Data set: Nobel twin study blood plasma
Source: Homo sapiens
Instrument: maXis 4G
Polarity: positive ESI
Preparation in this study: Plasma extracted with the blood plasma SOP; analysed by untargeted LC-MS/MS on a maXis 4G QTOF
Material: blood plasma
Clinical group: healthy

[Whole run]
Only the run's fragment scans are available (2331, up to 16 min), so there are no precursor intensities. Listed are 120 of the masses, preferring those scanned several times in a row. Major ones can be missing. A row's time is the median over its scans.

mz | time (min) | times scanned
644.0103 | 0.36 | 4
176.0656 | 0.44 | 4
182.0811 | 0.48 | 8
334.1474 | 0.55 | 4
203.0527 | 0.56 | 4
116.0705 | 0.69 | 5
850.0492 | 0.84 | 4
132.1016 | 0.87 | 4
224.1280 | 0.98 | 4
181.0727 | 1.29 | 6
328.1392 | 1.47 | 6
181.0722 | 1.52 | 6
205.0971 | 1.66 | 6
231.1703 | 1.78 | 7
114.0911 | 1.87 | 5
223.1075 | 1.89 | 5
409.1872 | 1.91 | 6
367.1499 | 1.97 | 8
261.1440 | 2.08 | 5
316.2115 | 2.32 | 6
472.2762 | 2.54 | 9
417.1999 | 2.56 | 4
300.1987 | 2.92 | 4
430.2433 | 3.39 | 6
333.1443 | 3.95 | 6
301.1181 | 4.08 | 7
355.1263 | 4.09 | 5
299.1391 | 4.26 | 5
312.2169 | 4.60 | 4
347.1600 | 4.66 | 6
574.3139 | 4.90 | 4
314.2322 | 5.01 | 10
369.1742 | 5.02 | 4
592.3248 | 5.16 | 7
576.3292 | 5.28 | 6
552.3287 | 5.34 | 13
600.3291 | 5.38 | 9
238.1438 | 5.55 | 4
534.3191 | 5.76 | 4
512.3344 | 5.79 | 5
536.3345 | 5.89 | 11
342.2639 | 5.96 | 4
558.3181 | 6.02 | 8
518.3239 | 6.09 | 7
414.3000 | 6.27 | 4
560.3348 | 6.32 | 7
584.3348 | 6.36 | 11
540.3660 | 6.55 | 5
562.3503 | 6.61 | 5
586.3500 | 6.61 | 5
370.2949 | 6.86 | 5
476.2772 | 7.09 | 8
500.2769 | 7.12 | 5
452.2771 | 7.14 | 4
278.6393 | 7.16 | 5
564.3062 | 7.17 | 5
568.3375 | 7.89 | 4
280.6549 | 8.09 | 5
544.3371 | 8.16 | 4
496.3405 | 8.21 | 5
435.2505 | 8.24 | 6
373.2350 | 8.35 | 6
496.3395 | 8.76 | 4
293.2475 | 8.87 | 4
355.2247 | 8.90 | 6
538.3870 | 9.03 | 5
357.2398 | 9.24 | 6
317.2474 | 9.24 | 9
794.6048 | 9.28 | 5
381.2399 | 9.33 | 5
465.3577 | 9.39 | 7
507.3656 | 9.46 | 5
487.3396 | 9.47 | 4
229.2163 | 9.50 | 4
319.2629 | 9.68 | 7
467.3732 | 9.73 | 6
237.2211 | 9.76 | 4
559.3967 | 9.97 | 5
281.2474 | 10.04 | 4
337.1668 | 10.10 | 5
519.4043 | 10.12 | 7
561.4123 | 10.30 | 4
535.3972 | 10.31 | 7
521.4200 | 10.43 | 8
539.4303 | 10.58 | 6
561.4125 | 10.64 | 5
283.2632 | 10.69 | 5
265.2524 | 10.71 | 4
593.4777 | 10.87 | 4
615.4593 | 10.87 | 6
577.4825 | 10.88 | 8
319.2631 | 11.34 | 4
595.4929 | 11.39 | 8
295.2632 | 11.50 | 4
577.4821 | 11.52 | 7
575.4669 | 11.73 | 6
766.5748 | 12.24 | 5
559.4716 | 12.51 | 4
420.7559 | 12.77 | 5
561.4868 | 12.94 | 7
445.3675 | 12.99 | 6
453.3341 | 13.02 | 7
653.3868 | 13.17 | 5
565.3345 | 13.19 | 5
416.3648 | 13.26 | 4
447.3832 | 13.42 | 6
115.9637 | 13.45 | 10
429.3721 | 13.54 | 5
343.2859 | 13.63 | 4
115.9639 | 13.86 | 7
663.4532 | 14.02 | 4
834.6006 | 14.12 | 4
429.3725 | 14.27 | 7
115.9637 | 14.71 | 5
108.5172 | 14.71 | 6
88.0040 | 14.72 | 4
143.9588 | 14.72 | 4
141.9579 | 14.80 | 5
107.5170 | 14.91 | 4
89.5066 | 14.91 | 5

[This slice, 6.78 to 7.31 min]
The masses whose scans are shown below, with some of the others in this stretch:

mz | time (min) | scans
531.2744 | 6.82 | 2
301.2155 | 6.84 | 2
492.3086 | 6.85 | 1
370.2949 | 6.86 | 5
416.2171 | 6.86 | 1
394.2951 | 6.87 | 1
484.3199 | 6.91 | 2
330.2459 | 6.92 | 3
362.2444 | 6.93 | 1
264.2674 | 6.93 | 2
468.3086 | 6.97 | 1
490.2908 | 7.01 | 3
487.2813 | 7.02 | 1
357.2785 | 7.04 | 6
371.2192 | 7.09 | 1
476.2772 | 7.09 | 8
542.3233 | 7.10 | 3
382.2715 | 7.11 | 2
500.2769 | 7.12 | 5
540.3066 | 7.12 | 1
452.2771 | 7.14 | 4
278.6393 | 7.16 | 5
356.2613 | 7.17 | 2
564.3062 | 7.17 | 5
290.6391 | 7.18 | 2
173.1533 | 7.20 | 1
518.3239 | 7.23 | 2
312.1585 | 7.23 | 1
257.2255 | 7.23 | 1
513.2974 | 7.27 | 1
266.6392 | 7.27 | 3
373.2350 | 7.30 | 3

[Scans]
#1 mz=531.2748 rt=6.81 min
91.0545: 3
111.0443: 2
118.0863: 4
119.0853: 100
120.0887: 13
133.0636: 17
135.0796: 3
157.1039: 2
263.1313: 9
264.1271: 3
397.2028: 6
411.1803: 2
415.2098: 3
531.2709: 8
Tentative composition C28H44NaO6S+. This ion alone may not settle the call.
Fragment ions:
- m/z 119.0853 C9H11+
- m/z 133.0636 C9H9O+
- m/z 263.1313 C12H23O4S+
- m/z 397.2028 C21H33O5S+ loss of C7H11NaO
- m/z 531.2709 C28H44NaO6S+ (precursor)

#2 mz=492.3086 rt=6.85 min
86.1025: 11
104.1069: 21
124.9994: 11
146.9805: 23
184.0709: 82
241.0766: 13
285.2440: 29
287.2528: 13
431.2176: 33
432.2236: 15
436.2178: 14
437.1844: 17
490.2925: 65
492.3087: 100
Tentative composition C24H47NO7P+.

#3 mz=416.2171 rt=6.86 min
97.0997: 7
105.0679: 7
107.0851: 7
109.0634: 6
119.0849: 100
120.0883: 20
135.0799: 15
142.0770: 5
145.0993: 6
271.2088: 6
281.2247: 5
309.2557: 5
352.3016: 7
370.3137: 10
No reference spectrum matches. Formula: undetermined. Fragments with one fitting formula: 135.0799 C9H11O+, 119.0849 C9H11+, 107.0851 C8H11+.

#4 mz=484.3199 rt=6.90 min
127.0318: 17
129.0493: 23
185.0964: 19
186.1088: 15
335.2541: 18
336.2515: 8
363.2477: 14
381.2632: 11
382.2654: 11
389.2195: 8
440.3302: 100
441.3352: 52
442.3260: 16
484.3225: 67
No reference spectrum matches. Formula: undetermined. Neutral losses: CO2 to 440.3302.

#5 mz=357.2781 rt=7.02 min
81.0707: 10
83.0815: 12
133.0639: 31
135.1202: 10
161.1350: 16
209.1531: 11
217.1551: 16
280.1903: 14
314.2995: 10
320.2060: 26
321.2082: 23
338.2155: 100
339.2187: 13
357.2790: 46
The ion is C24H37O2+. A better scan would help confirm this. Some main peaks are unassigned, so the spectrum may be mixed.

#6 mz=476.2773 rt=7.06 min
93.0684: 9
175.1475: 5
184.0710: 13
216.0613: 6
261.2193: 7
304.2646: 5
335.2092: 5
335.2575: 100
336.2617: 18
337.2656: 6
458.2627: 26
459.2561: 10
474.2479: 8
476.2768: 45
Tentative composition C23H43NO7P+. Likely class: Glycerophospholipids.
Fragment ions:
- m/z 175.1475 C13H19+
- m/z 335.2575 C21H35O3+ loss of C2H8NO4P
- m/z 476.2768 C23H43NO7P+ (precursor)

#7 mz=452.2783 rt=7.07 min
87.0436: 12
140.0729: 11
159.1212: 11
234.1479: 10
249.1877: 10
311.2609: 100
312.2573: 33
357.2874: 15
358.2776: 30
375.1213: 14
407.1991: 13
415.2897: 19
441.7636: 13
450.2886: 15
The ion is C21H43NO7P+. A better scan would help confirm this.

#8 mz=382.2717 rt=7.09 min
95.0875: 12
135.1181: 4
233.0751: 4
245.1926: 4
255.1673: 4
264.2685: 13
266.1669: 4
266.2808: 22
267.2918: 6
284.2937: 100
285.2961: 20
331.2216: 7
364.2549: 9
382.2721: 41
A weak lead: SPBP 18:0;O2, C18H40NO5P, [M+H]+. A better scan would help confirm this.
Fragment ions:
- m/z 284.2937 C18H38NO+ loss of H3PO4
- m/z 382.2721 C18H41NO5P+ (precursor)

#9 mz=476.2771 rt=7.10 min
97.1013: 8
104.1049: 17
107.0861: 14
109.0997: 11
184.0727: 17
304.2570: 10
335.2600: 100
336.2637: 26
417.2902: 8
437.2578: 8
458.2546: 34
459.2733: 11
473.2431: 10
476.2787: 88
Tentative composition C23H43NO7P+.

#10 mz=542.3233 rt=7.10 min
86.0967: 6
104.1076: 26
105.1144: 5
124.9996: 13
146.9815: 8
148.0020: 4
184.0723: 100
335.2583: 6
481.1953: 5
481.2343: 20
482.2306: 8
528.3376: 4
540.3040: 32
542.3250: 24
A weak lead: LPC 20:5, C28H48NO7P, [M+H]+.
Fragment ions:
- m/z 86.0967 C5H12N+
- m/z 104.1076 C5H14NO+
- m/z 124.9996 C2H6O4P+
- m/z 184.0723 C5H15NO4P+
- m/z 335.2583 C21H35O3+
- m/z 542.3250 C28H49NO7P+ (precursor)

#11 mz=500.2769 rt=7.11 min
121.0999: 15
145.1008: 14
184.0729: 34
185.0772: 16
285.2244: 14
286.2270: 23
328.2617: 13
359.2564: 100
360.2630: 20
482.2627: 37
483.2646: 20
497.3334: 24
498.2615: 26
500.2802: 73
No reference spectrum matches. Formula: undetermined. Neutral losses: C2H8NO4P to 359.2564. Fragments with one fitting formula: 145.1008 C11H13+.

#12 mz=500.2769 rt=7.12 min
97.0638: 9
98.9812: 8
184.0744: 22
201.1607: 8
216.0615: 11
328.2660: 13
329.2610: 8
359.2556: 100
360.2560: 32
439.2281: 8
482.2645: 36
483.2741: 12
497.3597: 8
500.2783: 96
The ion is C25H43NO7P+. A better scan would help confirm this.

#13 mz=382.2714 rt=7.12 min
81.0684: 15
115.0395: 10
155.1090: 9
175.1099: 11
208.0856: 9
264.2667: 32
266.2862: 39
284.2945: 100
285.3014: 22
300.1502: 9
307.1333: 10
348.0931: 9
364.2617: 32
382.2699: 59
A weak lead: SPBP 18:0;O2, C18H40NO5P, [M+H]+.

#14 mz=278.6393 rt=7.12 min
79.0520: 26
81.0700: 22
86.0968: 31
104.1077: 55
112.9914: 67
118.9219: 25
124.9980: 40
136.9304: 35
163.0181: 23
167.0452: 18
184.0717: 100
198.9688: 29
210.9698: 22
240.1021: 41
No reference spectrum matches. Formula: undetermined.

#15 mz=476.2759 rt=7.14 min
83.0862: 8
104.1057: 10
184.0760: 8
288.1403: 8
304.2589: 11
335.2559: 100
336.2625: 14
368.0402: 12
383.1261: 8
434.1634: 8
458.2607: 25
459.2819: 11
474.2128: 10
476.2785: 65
The ion is C23H43NO7P+. A better scan would help confirm this.

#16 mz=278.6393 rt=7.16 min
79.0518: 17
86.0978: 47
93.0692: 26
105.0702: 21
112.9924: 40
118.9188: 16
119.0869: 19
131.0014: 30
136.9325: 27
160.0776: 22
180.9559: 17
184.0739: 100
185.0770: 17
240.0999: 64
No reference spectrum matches. Formula: undetermined.

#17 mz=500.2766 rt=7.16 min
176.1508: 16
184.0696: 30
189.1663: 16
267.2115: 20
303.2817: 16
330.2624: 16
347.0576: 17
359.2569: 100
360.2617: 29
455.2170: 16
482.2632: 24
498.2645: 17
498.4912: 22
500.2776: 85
Tentative composition C25H43NO7P+.

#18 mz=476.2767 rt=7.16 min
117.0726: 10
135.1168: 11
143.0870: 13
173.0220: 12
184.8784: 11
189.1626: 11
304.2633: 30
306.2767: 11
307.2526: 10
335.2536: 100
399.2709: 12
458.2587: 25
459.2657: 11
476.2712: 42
Tentative composition C23H43NO7P+.

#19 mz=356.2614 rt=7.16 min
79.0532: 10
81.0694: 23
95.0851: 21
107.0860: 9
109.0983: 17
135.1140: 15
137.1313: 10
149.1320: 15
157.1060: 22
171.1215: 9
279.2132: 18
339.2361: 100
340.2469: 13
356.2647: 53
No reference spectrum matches. Formula: undetermined. Fragments with one fitting formula: 149.1320 C11H17+, 95.0851 C7H11+, 81.0694 C6H9+.

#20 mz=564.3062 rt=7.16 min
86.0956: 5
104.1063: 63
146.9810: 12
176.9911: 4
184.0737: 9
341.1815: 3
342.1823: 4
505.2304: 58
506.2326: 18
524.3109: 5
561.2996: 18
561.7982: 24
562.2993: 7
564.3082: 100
Elutes with scan 10, and together they fit one molecule, C28H48NO7P, as [M+H]+ there and [M+Na]+ here. A weak lead: LPC 20:5, C28H48NO7P, [M+Na]+.
Fragment ions:
- m/z 86.0956 C5H12N+
- m/z 104.1063 C5H14NO+
- m/z 146.9810 C2H5NaO4P+
- m/z 176.9911 C3H7NaO5P+
- m/z 342.1823 C17H29NO4P+
- m/z 505.2304 C25H39NaO7P+ loss of C3H9N
- m/z 564.3082 C28H48NNaO7P+ (precursor)

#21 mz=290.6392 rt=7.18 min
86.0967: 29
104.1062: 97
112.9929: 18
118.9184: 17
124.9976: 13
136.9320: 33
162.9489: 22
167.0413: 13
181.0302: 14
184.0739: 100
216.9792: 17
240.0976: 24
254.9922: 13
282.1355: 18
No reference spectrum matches. Formula: undetermined. Fragments with one fitting formula: 86.0967 C5H12N+.

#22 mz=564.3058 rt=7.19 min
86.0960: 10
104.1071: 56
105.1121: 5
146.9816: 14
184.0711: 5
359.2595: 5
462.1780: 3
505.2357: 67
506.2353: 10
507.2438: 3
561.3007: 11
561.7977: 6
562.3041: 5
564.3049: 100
Elutes with scan 10, and the two masses fit one molecule, C28H48NO7P, as [M+H]+ there and [M+Na]+ here. So this ion is probably C28H48NNaO7P+.

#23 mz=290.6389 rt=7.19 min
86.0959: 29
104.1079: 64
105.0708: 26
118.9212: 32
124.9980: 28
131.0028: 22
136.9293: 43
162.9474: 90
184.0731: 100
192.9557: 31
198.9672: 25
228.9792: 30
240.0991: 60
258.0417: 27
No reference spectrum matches. Formula: undetermined. Fragments with one fitting formula: 86.0959 C5H12N+.

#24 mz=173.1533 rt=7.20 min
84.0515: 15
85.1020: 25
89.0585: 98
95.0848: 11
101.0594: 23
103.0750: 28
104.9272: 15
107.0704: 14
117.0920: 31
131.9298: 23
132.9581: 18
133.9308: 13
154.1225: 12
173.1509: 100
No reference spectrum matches. Formula: undetermined. Fragments with one fitting formula: 103.0750 C5H11O2+, 101.0594 C5H9O2+.

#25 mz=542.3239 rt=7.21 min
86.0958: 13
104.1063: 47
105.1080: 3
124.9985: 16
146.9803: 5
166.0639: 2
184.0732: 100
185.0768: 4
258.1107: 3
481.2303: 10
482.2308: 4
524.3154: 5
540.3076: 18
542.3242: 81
Likely the lipid LPC 20:5 (C28H48NO7P, [M+H]+).
Fragment ions:
- m/z 86.0958 C5H12N+
- m/z 104.1063 C5H14NO+
- m/z 184.0732 C5H15NO4P+
- m/z 542.3242 C28H49NO7P+ (precursor)

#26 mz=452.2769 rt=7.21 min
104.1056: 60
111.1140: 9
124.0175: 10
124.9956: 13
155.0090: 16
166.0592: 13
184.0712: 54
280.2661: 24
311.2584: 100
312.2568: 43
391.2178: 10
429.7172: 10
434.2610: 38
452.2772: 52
The ion is C21H43NO7P+.

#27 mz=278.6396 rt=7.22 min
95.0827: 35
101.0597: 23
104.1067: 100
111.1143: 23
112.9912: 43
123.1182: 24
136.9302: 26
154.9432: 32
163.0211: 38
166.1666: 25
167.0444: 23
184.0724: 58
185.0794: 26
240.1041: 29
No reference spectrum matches. Formula: undetermined.

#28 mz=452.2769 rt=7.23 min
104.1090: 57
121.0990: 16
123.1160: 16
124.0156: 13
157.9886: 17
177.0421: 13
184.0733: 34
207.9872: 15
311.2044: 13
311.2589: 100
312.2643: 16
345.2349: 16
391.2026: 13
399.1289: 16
Tentative composition C21H43NO7P+.

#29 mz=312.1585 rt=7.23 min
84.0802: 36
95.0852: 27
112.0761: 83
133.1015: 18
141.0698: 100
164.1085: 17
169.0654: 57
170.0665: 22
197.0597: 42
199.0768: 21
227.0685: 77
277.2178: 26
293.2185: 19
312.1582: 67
[M+H]+ of C19H21NO3; best candidate, uncertain: Piperettine, O=C(C=CC=CC=Cc1ccc2c(c1)OCO2)N1CCCCC1.
Possible structures for C19H21NO3 [M+H]+ (probability):
- Piperettine, O=C(C=CC=CC=Cc1ccc2c(c1)OCO2)N1CCCCC1, p=68%
- not listed, p=32%
Fragment ions:
- m/z 84.0802 C5H10N+
- m/z 95.0852 C7H11+
- m/z 112.0761 C6H10NO+
- m/z 133.1015 C10H13+ loss of C9H9NO3
- m/z 141.0698 C11H9+ loss of C8H13NO3
- m/z 169.0654 C12H9O+ loss of C7H13NO2
- m/z 197.0597 C13H9O2+ loss of C6H13NO
- m/z 312.1582 C19H22NO3+ (precursor)

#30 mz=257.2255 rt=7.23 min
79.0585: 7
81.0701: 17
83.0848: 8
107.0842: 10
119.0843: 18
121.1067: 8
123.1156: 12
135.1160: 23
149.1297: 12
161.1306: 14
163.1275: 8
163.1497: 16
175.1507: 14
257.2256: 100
Tentative composition C19H29+. A better scan would help confirm this.

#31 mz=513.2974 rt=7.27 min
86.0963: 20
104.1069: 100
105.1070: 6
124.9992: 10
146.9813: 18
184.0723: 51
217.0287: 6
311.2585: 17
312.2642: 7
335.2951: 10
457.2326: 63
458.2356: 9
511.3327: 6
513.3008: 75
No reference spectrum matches. Formula: undetermined. Fragments with one fitting formula: 104.1069 C5H14NO+, 86.0963 C5H12N+. Possible markers: 104.1069 (choline).

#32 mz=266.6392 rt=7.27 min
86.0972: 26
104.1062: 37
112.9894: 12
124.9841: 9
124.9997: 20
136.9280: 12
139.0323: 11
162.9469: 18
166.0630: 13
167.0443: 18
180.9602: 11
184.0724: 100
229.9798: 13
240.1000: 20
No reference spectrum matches. Formula: undetermined.

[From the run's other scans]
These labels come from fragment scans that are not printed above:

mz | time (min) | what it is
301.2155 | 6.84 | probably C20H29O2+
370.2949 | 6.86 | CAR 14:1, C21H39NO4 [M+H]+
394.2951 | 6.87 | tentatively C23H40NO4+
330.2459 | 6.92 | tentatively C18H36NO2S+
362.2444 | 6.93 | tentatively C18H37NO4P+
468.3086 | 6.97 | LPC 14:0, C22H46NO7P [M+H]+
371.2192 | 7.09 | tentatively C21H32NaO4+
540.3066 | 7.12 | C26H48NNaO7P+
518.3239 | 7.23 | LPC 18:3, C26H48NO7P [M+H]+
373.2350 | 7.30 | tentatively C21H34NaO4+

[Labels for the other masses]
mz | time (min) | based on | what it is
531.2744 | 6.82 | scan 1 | tentatively C28H44NaO6S+
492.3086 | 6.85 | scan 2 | tentatively C24H47NO7P+
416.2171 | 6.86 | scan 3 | not assigned
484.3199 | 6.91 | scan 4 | not assigned
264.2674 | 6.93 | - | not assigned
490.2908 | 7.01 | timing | probably [M+Na]+ of the molecule that gives 468.3086 (LPC 14:0)
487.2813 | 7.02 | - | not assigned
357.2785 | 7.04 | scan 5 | probably C24H37O2+ (the spectrum may be mixed)
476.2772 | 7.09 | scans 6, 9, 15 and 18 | tentatively C23H43NO7P+
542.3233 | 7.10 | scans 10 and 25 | likely LPC 20:5, C28H48NO7P [M+H]+
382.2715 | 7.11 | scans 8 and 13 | tentatively SPBP 18:0;O2, C18H40NO5P [M+H]+
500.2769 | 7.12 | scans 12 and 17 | probably C25H43NO7P+
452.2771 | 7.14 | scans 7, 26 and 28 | probably C21H43NO7P+
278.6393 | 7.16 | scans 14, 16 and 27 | not assigned
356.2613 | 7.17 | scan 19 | not assigned
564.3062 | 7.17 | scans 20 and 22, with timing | probably [M+Na]+ of the molecule that gives 542.3233 (likely LPC 20:5)
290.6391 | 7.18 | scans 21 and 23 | not assigned
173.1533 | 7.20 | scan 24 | not assigned
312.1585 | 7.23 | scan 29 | tentatively Piperettine, C19H21NO3 [M+H]+
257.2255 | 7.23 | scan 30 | tentatively C19H29+
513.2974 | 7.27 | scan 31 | not assigned
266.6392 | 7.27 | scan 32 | not assigned

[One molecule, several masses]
- At 6.97 min, 2 masses probably come from one molecule, LPC 14:0 (C22H46NO7P): 468.3086 [M+H]+ and 490.2908 [M+Na]+.
- At 7.10 min, 2 masses probably come from one molecule, likely LPC 20:5 (C28H48NO7P): 542.3233 [M+H]+ and 564.3062 [M+Na]+.